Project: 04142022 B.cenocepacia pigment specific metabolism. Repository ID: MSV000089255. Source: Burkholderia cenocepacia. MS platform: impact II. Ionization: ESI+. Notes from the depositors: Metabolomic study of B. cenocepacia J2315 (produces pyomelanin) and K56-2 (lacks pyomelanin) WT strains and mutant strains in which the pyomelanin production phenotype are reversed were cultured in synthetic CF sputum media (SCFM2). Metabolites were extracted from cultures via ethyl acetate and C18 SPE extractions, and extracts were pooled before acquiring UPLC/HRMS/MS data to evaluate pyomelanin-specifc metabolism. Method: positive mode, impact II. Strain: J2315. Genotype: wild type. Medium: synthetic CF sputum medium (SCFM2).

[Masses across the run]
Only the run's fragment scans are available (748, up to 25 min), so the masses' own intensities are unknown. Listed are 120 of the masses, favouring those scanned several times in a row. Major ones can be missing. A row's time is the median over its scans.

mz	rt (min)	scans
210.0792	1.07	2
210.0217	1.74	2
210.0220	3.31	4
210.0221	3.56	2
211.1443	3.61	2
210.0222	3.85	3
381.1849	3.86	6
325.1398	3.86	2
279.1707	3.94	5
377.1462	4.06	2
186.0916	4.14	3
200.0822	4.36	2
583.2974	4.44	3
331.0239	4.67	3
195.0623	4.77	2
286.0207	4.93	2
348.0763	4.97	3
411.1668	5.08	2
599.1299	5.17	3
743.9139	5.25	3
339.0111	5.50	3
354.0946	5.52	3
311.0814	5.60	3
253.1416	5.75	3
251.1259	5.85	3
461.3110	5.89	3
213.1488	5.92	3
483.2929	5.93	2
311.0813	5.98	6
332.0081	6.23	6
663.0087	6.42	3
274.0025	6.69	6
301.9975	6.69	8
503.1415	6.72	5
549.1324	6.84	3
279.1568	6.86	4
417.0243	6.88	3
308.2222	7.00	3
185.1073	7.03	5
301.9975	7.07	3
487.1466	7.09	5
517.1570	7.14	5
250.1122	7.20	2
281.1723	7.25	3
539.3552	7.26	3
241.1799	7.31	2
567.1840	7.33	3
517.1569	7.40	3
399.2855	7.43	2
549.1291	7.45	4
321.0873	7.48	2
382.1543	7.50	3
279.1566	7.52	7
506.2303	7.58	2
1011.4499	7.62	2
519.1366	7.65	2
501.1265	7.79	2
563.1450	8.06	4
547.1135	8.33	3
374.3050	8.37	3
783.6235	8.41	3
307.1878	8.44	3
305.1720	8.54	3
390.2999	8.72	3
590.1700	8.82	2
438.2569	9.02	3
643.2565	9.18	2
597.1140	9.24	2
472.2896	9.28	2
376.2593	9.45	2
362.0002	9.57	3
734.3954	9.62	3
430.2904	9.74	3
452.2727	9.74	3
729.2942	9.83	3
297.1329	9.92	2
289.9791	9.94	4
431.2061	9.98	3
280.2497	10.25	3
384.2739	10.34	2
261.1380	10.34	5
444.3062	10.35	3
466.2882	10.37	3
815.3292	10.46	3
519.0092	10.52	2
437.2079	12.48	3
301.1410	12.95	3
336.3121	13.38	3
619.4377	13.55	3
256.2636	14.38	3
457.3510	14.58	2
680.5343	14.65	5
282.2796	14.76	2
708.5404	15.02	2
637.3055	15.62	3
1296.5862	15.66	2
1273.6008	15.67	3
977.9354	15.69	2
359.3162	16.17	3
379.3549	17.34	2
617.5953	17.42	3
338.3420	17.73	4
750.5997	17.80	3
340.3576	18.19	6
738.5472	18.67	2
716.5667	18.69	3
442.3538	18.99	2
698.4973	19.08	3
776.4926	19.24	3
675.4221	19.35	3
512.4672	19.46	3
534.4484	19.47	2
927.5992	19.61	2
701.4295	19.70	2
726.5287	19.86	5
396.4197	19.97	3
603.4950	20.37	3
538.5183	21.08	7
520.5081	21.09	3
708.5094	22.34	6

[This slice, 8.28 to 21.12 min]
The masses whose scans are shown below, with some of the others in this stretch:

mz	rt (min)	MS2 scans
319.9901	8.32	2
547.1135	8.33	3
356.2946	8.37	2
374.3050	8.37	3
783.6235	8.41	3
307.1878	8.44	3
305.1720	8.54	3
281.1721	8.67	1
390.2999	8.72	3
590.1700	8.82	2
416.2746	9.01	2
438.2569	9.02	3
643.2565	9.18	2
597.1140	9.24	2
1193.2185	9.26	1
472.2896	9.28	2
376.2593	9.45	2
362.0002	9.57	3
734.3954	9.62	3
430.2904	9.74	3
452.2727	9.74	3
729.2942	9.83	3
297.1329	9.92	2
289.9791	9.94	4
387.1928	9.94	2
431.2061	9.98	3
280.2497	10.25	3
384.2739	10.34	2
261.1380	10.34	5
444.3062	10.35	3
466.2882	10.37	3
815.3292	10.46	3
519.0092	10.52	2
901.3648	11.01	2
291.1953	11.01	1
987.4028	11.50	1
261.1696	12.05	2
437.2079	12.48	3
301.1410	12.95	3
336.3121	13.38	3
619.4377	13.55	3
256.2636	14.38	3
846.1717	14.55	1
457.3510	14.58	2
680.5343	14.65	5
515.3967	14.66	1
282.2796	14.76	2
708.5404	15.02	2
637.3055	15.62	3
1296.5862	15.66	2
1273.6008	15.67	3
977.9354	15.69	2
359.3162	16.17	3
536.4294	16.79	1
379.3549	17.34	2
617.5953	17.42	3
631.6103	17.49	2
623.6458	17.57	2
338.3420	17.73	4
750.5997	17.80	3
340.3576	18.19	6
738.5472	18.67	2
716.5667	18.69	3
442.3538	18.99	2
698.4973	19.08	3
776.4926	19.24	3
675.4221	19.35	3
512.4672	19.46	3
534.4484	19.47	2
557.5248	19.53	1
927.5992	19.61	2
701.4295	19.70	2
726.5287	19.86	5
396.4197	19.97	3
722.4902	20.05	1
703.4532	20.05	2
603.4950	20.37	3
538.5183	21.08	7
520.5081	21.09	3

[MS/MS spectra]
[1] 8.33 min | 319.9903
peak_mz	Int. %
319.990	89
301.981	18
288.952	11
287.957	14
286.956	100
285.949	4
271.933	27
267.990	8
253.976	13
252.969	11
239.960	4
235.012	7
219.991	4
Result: Reads as inorganic or metal-containing ion. Confidence 0.80.

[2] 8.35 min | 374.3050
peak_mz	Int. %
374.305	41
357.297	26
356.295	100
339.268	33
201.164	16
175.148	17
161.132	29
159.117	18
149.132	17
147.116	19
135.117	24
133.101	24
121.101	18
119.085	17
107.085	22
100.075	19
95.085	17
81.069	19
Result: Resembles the [M+H-H2O]+ spectrum of ChenoDeoxyCholic acid (CC(CCC(=O)O)C1CCC2C3C(O)CC4CC(O)CCC4(C)C3CCC12C, m/z 375.2894); the precursor differs by +HN -O. Ion formula C24H40NO2+. Suggests O replaced by NH (such as acid to amide). The formula is firmer than the structure.
Peak formulas, by exact mass: 374.305: C24H40NO2+ precursor; 356.295: C24H38NO+ (H2O lost); 339.268: C24H35O+ (H2O + NH3 lost); 201.164: C15H21+ (C9H19NO2 lost); 175.148: C13H19+ (C11H21NO2 lost); 161.132: C12H17+; 159.117: C12H15+; 149.132: C11H17+; 147.116: C11H15+; 135.117: C10H15+; 133.101: C10H13+; 121.101: C9H13+; 119.085: C9H11+; 107.085: C8H11+; 100.075: C5H10NO+; 95.085: C7H11+; 81.069: C6H9+

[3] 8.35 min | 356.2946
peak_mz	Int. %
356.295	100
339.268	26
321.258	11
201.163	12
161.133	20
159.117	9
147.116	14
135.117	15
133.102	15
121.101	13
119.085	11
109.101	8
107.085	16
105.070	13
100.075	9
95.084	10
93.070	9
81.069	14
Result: The ion is C24H38NO+. Confidence 0.99. Class: Steroids and steroid derivatives.
Peak formulas, by exact mass: 356.295: C24H38NO+ precursor; 339.268: C24H35O+ (NH3 lost); 321.258: C24H33+ (H2O + NH3 lost); 201.163: C15H21+ (C9H17NO lost); 161.133: C12H17+ (C12H21NO lost); 147.116: C11H15+; 135.117: C10H15+; 133.102: C10H13+; 121.101: C9H13+; 119.085: C9H11+; 109.101: C8H13+; 107.085: C8H11+; 105.070: C8H9+; 100.075: C5H10NO+; 95.084: C7H11+; 93.070: C7H9+; 81.069: C6H9+

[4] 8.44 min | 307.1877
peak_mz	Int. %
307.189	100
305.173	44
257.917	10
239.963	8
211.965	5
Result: Ion formula probably C16H28NaO4+.

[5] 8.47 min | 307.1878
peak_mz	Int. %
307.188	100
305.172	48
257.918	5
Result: Ion formula probably C16H28NaO4+.

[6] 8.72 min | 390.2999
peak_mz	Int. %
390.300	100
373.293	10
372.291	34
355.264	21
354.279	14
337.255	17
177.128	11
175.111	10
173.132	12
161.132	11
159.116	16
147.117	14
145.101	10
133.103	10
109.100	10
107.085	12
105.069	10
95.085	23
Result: Ion C24H40NO3+, likely [M+H]+ of C24H39NO3; structure open. Confidence 0.87.
Peak formulas, by exact mass: 390.300: C24H40NO3+ precursor; 355.264: C24H35O2+ (H2O + NH3 lost); 354.279: C24H36NO+ (2 H2O lost); 177.128: C12H17O+; 175.111: C12H15O+; 173.132: C13H17+; 161.132: C12H17+; 159.116: C12H15+; 147.117: C11H15+; 145.101: C11H13+; 109.100: C8H13+; 107.085: C8H11+; 105.069: C8H9+; 95.085: C7H11+
Chance of each structure for C24H39NO3 [M+H]+: CC(CCC(N)=O)C1CCC2C3C(=O)CC4CC(O)CCC4(C)C3CCC12C (13%); CC(CCC(N)=O)C1CCC2C3CC(=O)C4CC(O)CCC4(C)C3CCC12C (in silico) (11%); not listed (76%)

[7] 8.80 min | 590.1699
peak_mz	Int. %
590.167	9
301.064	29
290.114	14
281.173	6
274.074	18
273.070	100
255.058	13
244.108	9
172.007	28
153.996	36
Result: Ion formula probably C29H28N5O7S+. Confidence 0.61.
Peak formulas, by exact mass: 590.167: C29H28N5O7S+ precursor; 255.058: C14H11N2OS+; 172.007: C6H6NO3S+; 153.996: C6H4NO2S+

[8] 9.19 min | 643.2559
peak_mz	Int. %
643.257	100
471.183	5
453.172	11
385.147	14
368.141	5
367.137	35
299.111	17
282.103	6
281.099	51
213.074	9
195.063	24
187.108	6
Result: Likely CC(O)CC(=O)OC(C)CC(=O)OC(C)CC(=O)OC(C)CC(=O)OC(C)CC(=O)OC(C)CC(=O)OC(C)CC(=O)O (C28H44O15, [M+Na]+). Confidence 0.80. Class: Carboxylic acids and derivatives.
Peak formulas, by exact mass: 643.257: C28H44NaO15+ precursor; 281.099: C12H18NaO6+; 213.074: C8H14NaO5+; 195.063: C8H12NaO4+; 187.108: C11H16NaO+
Chance of each structure for C28H44O15 [M+Na]+: CC(O)CC(=O)OC(C)CC(=O)OC(C)CC(=O)OC(C)CC(=O)OC(C)CC(=O)OC(C)CC(=O)OC(C)CC(=O)O (80%); not listed (20%)

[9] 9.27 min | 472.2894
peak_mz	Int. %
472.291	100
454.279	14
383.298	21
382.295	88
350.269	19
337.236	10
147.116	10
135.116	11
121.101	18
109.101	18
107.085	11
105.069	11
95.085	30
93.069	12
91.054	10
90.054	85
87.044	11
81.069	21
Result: Ion C24H42NO8+, likely [M+H]+ of C24H41NO8; structure open. Confidence 0.85. Class: Carboxylic acids and derivatives.
Peak formulas, by exact mass: 472.291: C24H42NO8+ precursor; 454.279: C24H40NO7+ (H2O lost); 382.295: C22H40NO4+ (C2H2O4 lost); 350.269: C21H36NO3+ (C3H6O5 lost); 337.236: C20H33O4+ (C4H9NO4 lost); 147.116: C11H15+; 135.116: C10H15+; 121.101: C9H13+; 109.101: C8H13+; 107.085: C8H11+; 105.069: C8H9+; 95.085: C7H11+; 93.069: C7H9+; 91.054: C7H7+; 90.054: C3H8NO2+; 87.044: C4H7O2+; 81.069: C6H9+

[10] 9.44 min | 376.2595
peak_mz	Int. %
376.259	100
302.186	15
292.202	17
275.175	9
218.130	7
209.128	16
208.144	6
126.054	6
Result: Tentatively CC(C)(C)C(=O)Nc1cc(NC(=O)C(C)(C)C)cc(NC(=O)C(C)(C)C)c1 (C21H33N3O3, [M+H]+). Confidence 0.69. Class: Benzene and substituted derivatives.
Peak formulas, by exact mass: 376.259: C21H34N3O3+ precursor; 302.186: C17H24N3O2+ (C4H10O lost); 292.202: C16H26N3O2+ (C5H8O lost); 275.175: C16H23N2O2+ (C5H11NO lost); 218.130: C14H18O2+•; 209.128: C11H17N2O2+ (C10H17NO lost); 208.144: C11H18N3O+ (C10H16O2 lost); 126.054: C6H8NO2+
Chance of each structure for C21H33N3O3 [M+H]+: CC(C)(C)C(=O)Nc1cc(NC(=O)C(C)(C)C)cc(NC(=O)C(C)(C)C)c1 (69%); not listed (31%)

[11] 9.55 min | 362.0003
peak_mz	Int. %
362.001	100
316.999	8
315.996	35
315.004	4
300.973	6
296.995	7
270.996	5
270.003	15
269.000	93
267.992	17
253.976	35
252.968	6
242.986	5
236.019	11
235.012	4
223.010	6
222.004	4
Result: Reads as metal adduct ion. Confidence 0.56.

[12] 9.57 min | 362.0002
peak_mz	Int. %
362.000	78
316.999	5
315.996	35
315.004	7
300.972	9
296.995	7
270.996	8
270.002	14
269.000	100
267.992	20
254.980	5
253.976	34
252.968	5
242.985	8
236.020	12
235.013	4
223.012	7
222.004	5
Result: Reads as metal adduct ion. Confidence 0.56.

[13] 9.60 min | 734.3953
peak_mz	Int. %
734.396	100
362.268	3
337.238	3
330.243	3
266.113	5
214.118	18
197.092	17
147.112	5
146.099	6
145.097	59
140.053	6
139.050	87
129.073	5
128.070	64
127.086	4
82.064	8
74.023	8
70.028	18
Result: By mass alone: 147.112 C6H15N2O2+, 145.097 C6H13N2O2+, 139.050 C6H7N2O2+, 82.064 C5H8N+, 74.023 C2H4NO2+. No confident formula. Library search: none.

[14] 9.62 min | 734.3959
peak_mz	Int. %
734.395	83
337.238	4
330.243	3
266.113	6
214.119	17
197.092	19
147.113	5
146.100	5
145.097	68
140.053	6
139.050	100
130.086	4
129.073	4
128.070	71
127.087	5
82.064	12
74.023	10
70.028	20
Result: By mass alone: 145.097 C6H13N2O2+, 139.050 C6H7N2O2+, 82.064 C5H8N+, 74.023 C2H4NO2+, 70.028 C3H4NO+. No confident formula. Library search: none.

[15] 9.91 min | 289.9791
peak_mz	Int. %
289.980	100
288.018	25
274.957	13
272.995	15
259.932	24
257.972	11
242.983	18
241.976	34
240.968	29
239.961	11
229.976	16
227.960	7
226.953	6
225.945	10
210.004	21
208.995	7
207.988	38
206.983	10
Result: Reads as inorganic or metal-containing ion. Confidence 0.80.

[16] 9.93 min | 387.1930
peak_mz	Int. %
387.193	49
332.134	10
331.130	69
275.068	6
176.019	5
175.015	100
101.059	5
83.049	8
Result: Ion formula probably C19H32O6P+. Confidence 0.66.
Peak formulas, by exact mass: 387.193: C19H32O6P+ precursor; 331.130: C15H24O6P+ (C4H8 lost); 275.068: C11H16O6P+ (C8H16 lost); 175.015: C6H8O4P+; 101.059: C5H9O2+; 83.049: C5H7O+
Chance of each structure for C19H31O6P [M+H]+: CC(C)(C)c1ccc(OP2(=O)OCC(CO)(CO)CO2)c(C(C)(C)C)c1 (in silico) (18%); not listed (82%)

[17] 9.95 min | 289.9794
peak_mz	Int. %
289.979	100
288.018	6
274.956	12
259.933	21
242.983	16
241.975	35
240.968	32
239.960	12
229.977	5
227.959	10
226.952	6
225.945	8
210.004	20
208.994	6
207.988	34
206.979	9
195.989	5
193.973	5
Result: Reads as inorganic or metal-containing ion. Confidence 0.80.

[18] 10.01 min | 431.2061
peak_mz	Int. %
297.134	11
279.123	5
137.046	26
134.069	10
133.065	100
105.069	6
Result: Ion C24H31O7+, likely [M+H]+ of C24H30O7; structure open. Confidence 0.90. Class: Benzene and substituted derivatives.
Peak formulas, by exact mass: 297.134: C15H21O6+ (C9H10O lost); 279.123: C15H19O5+ (C9H12O2 lost); 133.065: C9H9O+; 105.069: C8H9+

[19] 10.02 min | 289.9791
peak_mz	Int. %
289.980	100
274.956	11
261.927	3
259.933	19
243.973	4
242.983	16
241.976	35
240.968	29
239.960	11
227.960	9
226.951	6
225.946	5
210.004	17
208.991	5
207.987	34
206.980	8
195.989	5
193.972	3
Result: Reads as inorganic or metal-containing ion. Confidence 0.80.

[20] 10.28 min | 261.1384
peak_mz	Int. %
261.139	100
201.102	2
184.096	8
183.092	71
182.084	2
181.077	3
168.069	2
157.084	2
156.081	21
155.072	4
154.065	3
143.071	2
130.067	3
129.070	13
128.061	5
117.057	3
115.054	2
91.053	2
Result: [M+H]+ of C18H16N2; a weak lead is 2,5-dibenzylpyrazine, c1ccc(Cc2cnc(Cc3ccccc3)cn2)cc1 or something close to it. Confidence 0.58.
Peak formulas, by exact mass: 261.139: C18H17N2+ precursor; 183.092: C12H11N2+ (C6H6 lost); 156.081: C11H10N+ (C7H7N lost); 154.065: C11H8N+ (C7H9N lost); 129.070: C10H9+ (C8H8N2 lost)
Chance of each structure for C18H16N2 [M+H]+: 2,5-dibenzylpyrazine, c1ccc(Cc2cnc(Cc3ccccc3)cn2)cc1 (37%); 4,6-dibenzylpyrimidine, c1ccc(Cc2cc(Cc3ccccc3)ncn2)cc1 (4%); not listed (59%)

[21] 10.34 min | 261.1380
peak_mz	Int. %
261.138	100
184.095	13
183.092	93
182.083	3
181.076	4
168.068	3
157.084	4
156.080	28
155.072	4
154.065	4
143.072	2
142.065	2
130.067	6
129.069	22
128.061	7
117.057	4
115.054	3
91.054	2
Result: [M+H]+ of C18H16N2; a weak lead is 2,5-dibenzylpyrazine, c1ccc(Cc2cnc(Cc3ccccc3)cn2)cc1 or something close to it. Confidence 0.58.
Peak formulas, by exact mass: 261.138: C18H17N2+ precursor; 183.092: C12H11N2+ (C6H6 lost); 156.080: C11H10N+ (C7H7N lost); 154.065: C11H8N+ (C7H9N lost); 129.069: C10H9+ (C8H8N2 lost)
Chance of each structure for C18H16N2 [M+H]+: 2,5-dibenzylpyrazine, c1ccc(Cc2cnc(Cc3ccccc3)cn2)cc1 (37%); 4,6-dibenzylpyrimidine, c1ccc(Cc2cc(Cc3ccccc3)ncn2)cc1 (4%); not listed (59%)

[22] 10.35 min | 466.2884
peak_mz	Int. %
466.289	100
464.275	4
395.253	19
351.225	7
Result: Ion C22H41N3NaO6+, likely [M+Na]+ of C22H41N3O6; structure open. This scan alone may not settle the call. Confidence 0.89.

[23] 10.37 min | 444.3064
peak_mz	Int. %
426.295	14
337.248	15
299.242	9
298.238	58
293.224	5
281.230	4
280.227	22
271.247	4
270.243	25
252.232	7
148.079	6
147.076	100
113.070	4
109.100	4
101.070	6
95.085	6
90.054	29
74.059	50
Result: Elutes with scan 22, and together they fit one molecule, C22H41N3O6, as [M+Na]+ there and [M+H]+ here. That would make the ion C22H42N3O6+.
Peak formulas, by exact mass: 426.295: C22H40N3O5+ (H2O lost); 337.248: C19H33N2O3+ (C3H9NO3 lost); 298.238: C17H32NO3+ (C5H10N2O3 lost); 280.227: C17H30NO2+ (C5H12N2O4 lost); 270.243: C16H32NO2+ (C6H10N2O4 lost); 252.232: C16H30NO+ (C6H12N2O5 lost); 147.076: C5H11N2O3+; 113.070: C5H9N2O+; 109.100: C8H13+; 101.070: C4H9N2O+; 95.085: C7H11+; 90.054: C3H8NO2+

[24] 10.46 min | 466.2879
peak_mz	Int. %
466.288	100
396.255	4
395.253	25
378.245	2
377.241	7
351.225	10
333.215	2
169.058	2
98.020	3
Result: Ion C22H41N3NaO6+, likely [M+Na]+ of C22H41N3O6; structure open. Confidence 0.95.
Peak formulas, by exact mass: 466.288: C22H41N3NaO6+ precursor; 169.058: C5H10N2NaO3+; 98.020: C2H5NNaO2+

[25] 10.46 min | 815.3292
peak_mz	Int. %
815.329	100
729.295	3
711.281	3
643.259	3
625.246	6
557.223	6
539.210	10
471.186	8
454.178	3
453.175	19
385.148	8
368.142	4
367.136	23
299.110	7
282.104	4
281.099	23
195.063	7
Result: Likely CC(O)CC(=O)OC(C)CC(=O)OC(C)CC(=O)OC(C)CC(=O)OC(C)CC(=O)OC(C)CC(=O)OC(C)CC(=O)OC(C)CC(=O)OC(C)CC(=O)O (C36H56O19, [M+Na]+). Confidence 0.79.
Peak formulas, by exact mass: 815.329: C36H56NaO19+ precursor; 557.223: C26H37O13+; 471.186: C22H31O11+; 281.099: C12H18NaO6+; 195.063: C8H12NaO4+
Chance of each structure for C36H56O19 [M+Na]+: CC(O)CC(=O)OC(C)CC(=O)OC(C)CC(=O)OC(C)CC(=O)OC(C)CC(=O)OC(C)CC(=O)OC(C)CC(=O)OC(C)CC(=O)OC(C)CC(=O)O (79%); not listed (21%)

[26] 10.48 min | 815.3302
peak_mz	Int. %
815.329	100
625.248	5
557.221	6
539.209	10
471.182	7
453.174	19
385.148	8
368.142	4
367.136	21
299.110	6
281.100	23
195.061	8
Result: Likely CC(O)CC(=O)OC(C)CC(=O)OC(C)CC(=O)OC(C)CC(=O)OC(C)CC(=O)OC(C)CC(=O)OC(C)CC(=O)OC(C)CC(=O)OC(C)CC(=O)O (C36H56O19, [M+Na]+). Confidence 0.79. Class: Carboxylic acids and derivatives.
Peak formulas, by exact mass: 815.329: C36H56NaO19+ precursor; 195.061: C8H12NaO4+
Chance of each structure for C36H56O19 [M+Na]+: CC(O)CC(=O)OC(C)CC(=O)OC(C)CC(=O)OC(C)CC(=O)OC(C)CC(=O)OC(C)CC(=O)OC(C)CC(=O)OC(C)CC(=O)OC(C)CC(=O)O (79%); not listed (21%)

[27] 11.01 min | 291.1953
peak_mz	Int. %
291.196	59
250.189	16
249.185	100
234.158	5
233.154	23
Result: The ion is C18H27O3+. Confidence 1.00.
Peak formulas, by exact mass: 291.196: C18H27O3+ precursor; 249.185: C16H25O2+ (C2H2O lost); 233.154: C15H21O2+ (C3H6O lost)
Chance of each structure: COC(=O)CC(O)c1cc(C(C)(C)C)c(O)c(C(C)(C)C)c1 as [M+H-H2O]+ (8%); 1-(3,5-ditert-butyl-4-hydroxyphenyl)butane-1,3-dione, CC(=O)CC(=O)c1cc(C(C)(C)C)c(O)c(C(C)(C)C)c1 as [M+H]+ (5%); not listed (87%)

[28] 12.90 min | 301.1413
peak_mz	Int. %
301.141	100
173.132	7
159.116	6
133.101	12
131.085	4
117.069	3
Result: Ion C16H22NaO4+, likely [M+Na]+ of C16H22O4; structure open. Confidence 0.74.
Peak formulas, by exact mass: 301.141: C16H22NaO4+ precursor; 173.132: C13H17+ (C3H5NaO4 lost); 159.116: C12H15+ (C4H7NaO4 lost); 133.101: C10H13+ (C6H9NaO4 lost); 131.085: C10H11+ (C6H11NaO4 lost); 117.069: C9H9+ (C7H13NaO4 lost)
Chance of each structure for C16H22O4 [M+Na]+: (3-acetyloxy-1-adamantyl) 2-methylprop-2-enoate, C=C(C)C(=O)OC12CC3CC(CC(OC(C)=O)(C3)C1)C2 (11%); C=C(C)C(=O)OC1CCC2C3CC(CC3OC(C)=O)C12 (4%); not listed (85%)

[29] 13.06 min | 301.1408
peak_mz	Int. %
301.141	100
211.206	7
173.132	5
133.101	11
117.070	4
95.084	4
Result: Ion formula probably C16H22NaO4+. Confidence 0.83.
Peak formulas, by exact mass: 301.141: C16H22NaO4+ precursor; 173.132: C13H17+ (C3H5NaO4 lost); 133.101: C10H13+ (C6H9NaO4 lost); 117.070: C9H9+ (C7H13NaO4 lost); 95.084: C7H11+
Chance of each structure for C16H22O4 [M+Na]+: O=C(O)C1C2CCCCC2=C2CCCCC2C1C(=O)O (14%); CC(C)(Cc1cccc(CC(C)(C)C(=O)O)c1)C(=O)O (6%); not listed (80%)

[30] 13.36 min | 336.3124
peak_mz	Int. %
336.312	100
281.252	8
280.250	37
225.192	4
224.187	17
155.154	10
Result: Tentatively 2-N,2-N,4-N,4-N-tetrabutyl-1,3,5-triazine-2,4-diamine, CCCCN(CCCC)c1ncnc(N(CCCC)CCCC)n1 (C19H37N5, [M+H]+). Confidence 0.59.
Peak formulas, by exact mass: 336.312: C19H38N5+ precursor; 280.250: C15H30N5+ (C4H8 lost); 224.187: C11H22N5+ (C8H16 lost); 155.154: C9H19N2+ (C10H19N3 lost)
Chance of each structure for C19H37N5 [M+H]+: 2-N,2-N,4-N,4-N-tetrabutyl-1,3,5-triazine-2,4-diamine, CCCCN(CCCC)c1ncnc(N(CCCC)CCCC)n1 (59%); CC(C)CN(CC(C)C)c1ncnc(N(CC(C)C)CC(C)C)n1 (in silico) (3%); not listed (38%)

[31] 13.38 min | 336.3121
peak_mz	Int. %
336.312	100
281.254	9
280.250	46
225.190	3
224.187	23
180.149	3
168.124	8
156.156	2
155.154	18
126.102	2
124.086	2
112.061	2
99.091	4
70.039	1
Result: Tentatively 2-N,2-N,4-N,4-N-tetrabutyl-1,3,5-triazine-2,4-diamine, CCCCN(CCCC)c1ncnc(N(CCCC)CCCC)n1 (C19H37N5, [M+H]+). Confidence 0.60.
Peak formulas, by exact mass: 336.312: C19H38N5+ precursor; 280.250: C15H30N5+ (C4H8 lost); 224.187: C11H22N5+ (C8H16 lost); 180.149: C10H18N3+ (C9H20N2 lost); 168.124: C7H14N5+ (C12H24 lost); 155.154: C9H19N2+ (C10H19N3 lost); 126.102: C6H12N3+; 99.091: C5H11N2+
Chance of each structure for C19H37N5 [M+H]+: 2-N,2-N,4-N,4-N-tetrabutyl-1,3,5-triazine-2,4-diamine, CCCCN(CCCC)c1ncnc(N(CCCC)CCCC)n1 (60%); CC(C)CN(CC(C)C)c1ncnc(N(CC(C)C)CC(C)C)n1 (in silico) (3%); not listed (37%)

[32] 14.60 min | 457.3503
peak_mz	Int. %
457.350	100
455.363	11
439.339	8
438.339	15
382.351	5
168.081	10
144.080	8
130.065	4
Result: Mass differences fit H2O to 439.339. By mass alone: 144.080 C10H10N+, 130.065 C9H8N+. Possible markers: 130.065 (indole methylene). No confident formula. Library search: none.

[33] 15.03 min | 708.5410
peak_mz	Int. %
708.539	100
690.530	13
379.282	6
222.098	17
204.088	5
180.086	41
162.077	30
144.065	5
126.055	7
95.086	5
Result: Tentatively Bacteriohopanetetrol carbapseudopentose ether, CC(CCC(O)C(O)C(O)COC1C(N)C(O)C(O)C1(O)CO)C1CCC2(C)C1CCC1(C)C2CCC2C3(C)CCCC(C)(C)C3CCC21C (C41H73NO8, [M+H]+). Confidence 0.66. Class: Prenol lipids.
Peak formulas, by exact mass: 708.539: C41H74NO8+ precursor; 690.530: C41H72NO7+ (H2O lost); 379.282: C23H39O4+; 222.098: C8H16NO6+; 180.086: C6H14NO5+; 144.065: C6H10NO3+; 126.055: C6H8NO2+; 95.086: C7H11+
Chance of each structure for C41H73NO8 [M+H]+: Bacteriohopanetetrol carbapseudopentose ether, CC(CCC(O)C(O)C(O)COC1C(N)C(O)C(O)C1(O)CO)C1CCC2(C)C1CCC1(C)C2CCC2C3(C)CCCC(C)(C)C3CCC21C (66%); Bacteriohopanetetrol glucosamine, CC(CCC(O)C(O)C(O)COC1OC(CO)C(O)C(O)C1N)C1CCC2(C)C1CCC1(C)C2CCC2C3(C)CCCC(C)(C)C3CCC21C (4%); not listed (30%)

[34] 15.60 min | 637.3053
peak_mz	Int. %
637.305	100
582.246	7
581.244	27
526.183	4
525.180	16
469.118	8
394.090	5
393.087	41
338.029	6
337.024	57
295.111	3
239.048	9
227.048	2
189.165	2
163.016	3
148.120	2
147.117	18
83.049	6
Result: Ion formula probably C33H51O8P2+. Confidence 0.58.
Peak formulas, by exact mass: 637.305: C33H51O8P2+ precursor; 581.244: C29H43O8P2+ (C4H8 lost); 525.180: C25H35O8P2+ (C8H16 lost); 469.118: C21H27O8P2+ (C12H24 lost); 393.087: C15H23O8P2+; 295.111: C22H15O+; 147.117: C11H15+; 83.049: C5H7O+
Chance of each structure for C33H50O8P2 [M+H]+: CC(C)(C)c1ccc(OP2(=O)OCC3(CO2)COP(=O)(Oc2ccc(C(C)(C)C)cc2C(C)(C)C)OC3)c(C(C)(C)C)c1 (47%); not listed (53%)

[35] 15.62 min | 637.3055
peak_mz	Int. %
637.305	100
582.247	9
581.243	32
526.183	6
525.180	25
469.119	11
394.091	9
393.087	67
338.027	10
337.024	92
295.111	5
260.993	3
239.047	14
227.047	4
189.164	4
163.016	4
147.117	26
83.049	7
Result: Ion formula probably C33H51O8P2+. Confidence 0.58.
Peak formulas, by exact mass: 637.305: C33H51O8P2+ precursor; 581.243: C29H43O8P2+ (C4H8 lost); 525.180: C25H35O8P2+ (C8H16 lost); 469.119: C21H27O8P2+ (C12H24 lost); 393.087: C15H23O8P2+; 295.111: C22H15O+; 239.047: C11H12O4P+; 189.164: C14H21+; 163.016: C5H8O4P+; 147.117: C11H15+; 83.049: C5H7O+
Chance of each structure for C33H50O8P2 [M+H]+: CC(C)(C)c1ccc(OP2(=O)OCC3(CO2)COP(=O)(Oc2ccc(C(C)(C)C)cc2C(C)(C)C)OC3)c(C(C)(C)C)c1 (47%); not listed (53%)

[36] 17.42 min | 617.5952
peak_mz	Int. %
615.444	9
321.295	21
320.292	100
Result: The ion is C38H78N2NaO2+. Confidence 0.94.

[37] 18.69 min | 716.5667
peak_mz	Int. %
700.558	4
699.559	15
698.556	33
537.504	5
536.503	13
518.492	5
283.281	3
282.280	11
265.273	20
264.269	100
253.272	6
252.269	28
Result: Ion C40H78NO9+, likely [M+H]+ of C40H77NO9; structure open. Confidence 0.97.
Peak formulas, by exact mass: 698.556: C40H76NO8+ (H2O lost); 536.503: C34H66NO3+ (C6H12O6 lost); 518.492: C34H64NO2+ (C6H14O7 lost); 282.280: C18H36NO+; 264.269: C18H34N+; 252.269: C17H34N+

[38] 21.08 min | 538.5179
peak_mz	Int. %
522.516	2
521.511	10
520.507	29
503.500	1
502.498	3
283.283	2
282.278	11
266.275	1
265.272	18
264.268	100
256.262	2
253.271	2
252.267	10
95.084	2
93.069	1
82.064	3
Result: Cer 18:1;O2/16:0, C34H67NO3, [M+H]+; ceramide by its class-specific fragments.
Peak formulas, by exact mass: 520.507: C34H66NO2+ (H2O lost); 282.278: C18H36NO+; 264.268: C18H34N+; 252.267: C17H34N+

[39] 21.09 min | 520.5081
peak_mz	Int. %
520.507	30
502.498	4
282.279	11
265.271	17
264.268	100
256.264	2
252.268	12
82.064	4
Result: Elutes with scan 38, and together they fit one molecule, C34H67NO3, as [M+H]+ there and [M+H-H2O]+ here. That would make the ion C34H66NO2+.
Peak formulas, by exact mass: 520.507: C34H66NO2+ precursor; 502.498: C34H64NO+ (H2O lost); 282.279: C18H36NO+; 264.268: C18H34N+; 252.268: C17H34N+

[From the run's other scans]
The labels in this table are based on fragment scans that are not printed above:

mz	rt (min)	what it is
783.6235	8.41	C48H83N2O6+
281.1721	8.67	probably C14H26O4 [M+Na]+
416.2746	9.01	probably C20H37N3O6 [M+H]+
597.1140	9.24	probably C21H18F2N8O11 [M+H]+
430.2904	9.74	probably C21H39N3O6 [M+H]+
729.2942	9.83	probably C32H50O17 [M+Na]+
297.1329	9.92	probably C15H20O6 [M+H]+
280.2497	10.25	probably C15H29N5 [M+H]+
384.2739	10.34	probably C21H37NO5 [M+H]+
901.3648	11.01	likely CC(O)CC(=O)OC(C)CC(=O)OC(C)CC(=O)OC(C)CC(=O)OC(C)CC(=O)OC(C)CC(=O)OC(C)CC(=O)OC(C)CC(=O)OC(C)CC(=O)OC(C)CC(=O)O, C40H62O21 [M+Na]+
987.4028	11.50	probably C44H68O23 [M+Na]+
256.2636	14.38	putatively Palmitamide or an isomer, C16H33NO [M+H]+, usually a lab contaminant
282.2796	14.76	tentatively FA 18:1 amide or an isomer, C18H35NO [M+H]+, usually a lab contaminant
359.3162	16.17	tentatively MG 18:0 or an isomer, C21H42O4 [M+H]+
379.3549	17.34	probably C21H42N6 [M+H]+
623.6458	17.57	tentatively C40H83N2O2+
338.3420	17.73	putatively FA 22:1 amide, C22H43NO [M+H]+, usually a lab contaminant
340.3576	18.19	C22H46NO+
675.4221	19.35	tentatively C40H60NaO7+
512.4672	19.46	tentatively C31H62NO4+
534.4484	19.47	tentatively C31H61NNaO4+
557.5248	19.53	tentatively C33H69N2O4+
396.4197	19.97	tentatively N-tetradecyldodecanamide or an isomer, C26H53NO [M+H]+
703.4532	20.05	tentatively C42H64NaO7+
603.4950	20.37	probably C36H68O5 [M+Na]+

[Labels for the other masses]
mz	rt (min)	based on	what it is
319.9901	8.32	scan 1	probably an inorganic or metal-containing ion
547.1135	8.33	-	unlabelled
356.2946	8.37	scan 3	C24H38NO+
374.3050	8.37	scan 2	C24H40NO2+
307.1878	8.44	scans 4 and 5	tentatively C16H28NaO4+
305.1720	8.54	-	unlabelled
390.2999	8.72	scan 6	probably C24H39NO3 [M+H]+
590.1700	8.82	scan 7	tentatively C29H28N5O7S+
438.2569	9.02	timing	probably [M+Na]+ of the molecule that gives 416.2746 (C20H37N3O6)
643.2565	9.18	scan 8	likely CC(O)CC(=O)OC(C)CC(=O)OC(C)CC(=O)OC(C)CC(=O)OC(C)CC(=O)OC(C)CC(=O)OC(C)CC(=O)O, C28H44O15 [M+Na]+, usually a lab contaminant
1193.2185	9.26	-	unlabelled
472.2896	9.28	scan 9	probably C24H41NO8 [M+H]+
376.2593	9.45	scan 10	tentatively CC(C)(C)C(=O)Nc1cc(NC(=O)C(C)(C)C)cc(NC(=O)C(C)(C)C)c1, C21H33N3O3 [M+H]+, usually a lab contaminant
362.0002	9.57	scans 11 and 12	probably a metal adduct ion
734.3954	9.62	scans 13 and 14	unlabelled
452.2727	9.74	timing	probably [M+Na]+ of the molecule that gives 430.2904 (C21H39N3O6)
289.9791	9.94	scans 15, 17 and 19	probably an inorganic or metal-containing ion
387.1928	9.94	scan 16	tentatively C19H32O6P+
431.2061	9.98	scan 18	probably C24H30O7 [M+H]+
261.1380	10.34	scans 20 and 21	tentatively 2,5-dibenzylpyrazine or an isomer, C18H16N2 [M+H]+
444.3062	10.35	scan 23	probably C22H41N3O6 [M+H]+
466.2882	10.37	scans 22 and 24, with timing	probably [M+Na]+ of the molecule that gives 444.3062 (C22H41N3O6)
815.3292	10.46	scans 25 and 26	likely CC(O)CC(=O)OC(C)CC(=O)OC(C)CC(=O)OC(C)CC(=O)OC(C)CC(=O)OC(C)CC(=O)OC(C)CC(=O)OC(C)CC(=O)OC(C)CC(=O)O, C36H56O19 [M+Na]+, usually a lab contaminant
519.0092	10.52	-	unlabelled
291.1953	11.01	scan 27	C18H27O3+
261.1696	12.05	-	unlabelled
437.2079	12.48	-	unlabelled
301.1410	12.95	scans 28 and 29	probably C16H22O4 [M+Na]+
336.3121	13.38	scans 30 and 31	tentatively 2-N,2-N,4-N,4-N-tetrabutyl-1,3,5-triazine-2,4-diamine, C19H37N5 [M+H]+, usually a lab contaminant
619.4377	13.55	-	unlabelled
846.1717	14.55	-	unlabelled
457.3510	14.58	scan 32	unlabelled
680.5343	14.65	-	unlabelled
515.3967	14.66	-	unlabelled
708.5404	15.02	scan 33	tentatively Bacteriohopanetetrol carbapseudopentose ether, C41H73NO8 [M+H]+
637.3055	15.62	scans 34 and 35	tentatively C33H51O8P2+
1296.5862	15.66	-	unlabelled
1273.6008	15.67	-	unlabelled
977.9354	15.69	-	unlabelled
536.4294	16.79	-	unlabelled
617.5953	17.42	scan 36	C38H78N2NaO2+
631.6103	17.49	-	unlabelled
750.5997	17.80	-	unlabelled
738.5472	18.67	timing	probably [M+Na]+ of the molecule that gives 716.5667 (C40H77NO9)
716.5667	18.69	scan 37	probably C40H77NO9 [M+H]+
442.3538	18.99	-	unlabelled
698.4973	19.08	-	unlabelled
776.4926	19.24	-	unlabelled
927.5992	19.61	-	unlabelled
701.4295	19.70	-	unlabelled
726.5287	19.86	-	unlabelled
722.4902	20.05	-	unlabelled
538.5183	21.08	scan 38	Cer 18:1;O2/16:0, C34H67NO3 [M+H]+
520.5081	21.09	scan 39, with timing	probably [M+H-H2O]+ of the molecule that gives 538.5183 (Cer 18:1;O2/16:0)

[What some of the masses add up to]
- At 9.01 min, 2 masses probably come from one molecule, C20H37N3O6: 416.2746 [M+H]+ and 438.2569 [M+Na]+.
- At 9.74 min, 2 masses probably come from one molecule, C21H39N3O6: 430.2904 [M+H]+ and 452.2727 [M+Na]+.
- At 10.35 min, 2 masses probably come from one molecule, C22H41N3O6: 444.3062 [M+H]+ and 466.2882 [M+Na]+.
- At 18.69 min, 2 masses probably come from one molecule, C40H77NO9: 716.5667 [M+H]+ and 738.5472 [M+Na]+.
- At 21.08 min, 2 masses probably come from one molecule, Cer 18:1;O2/16:0 (C34H67NO3): 538.5183 [M+H]+ and 520.5081 [M+H-H2O]+.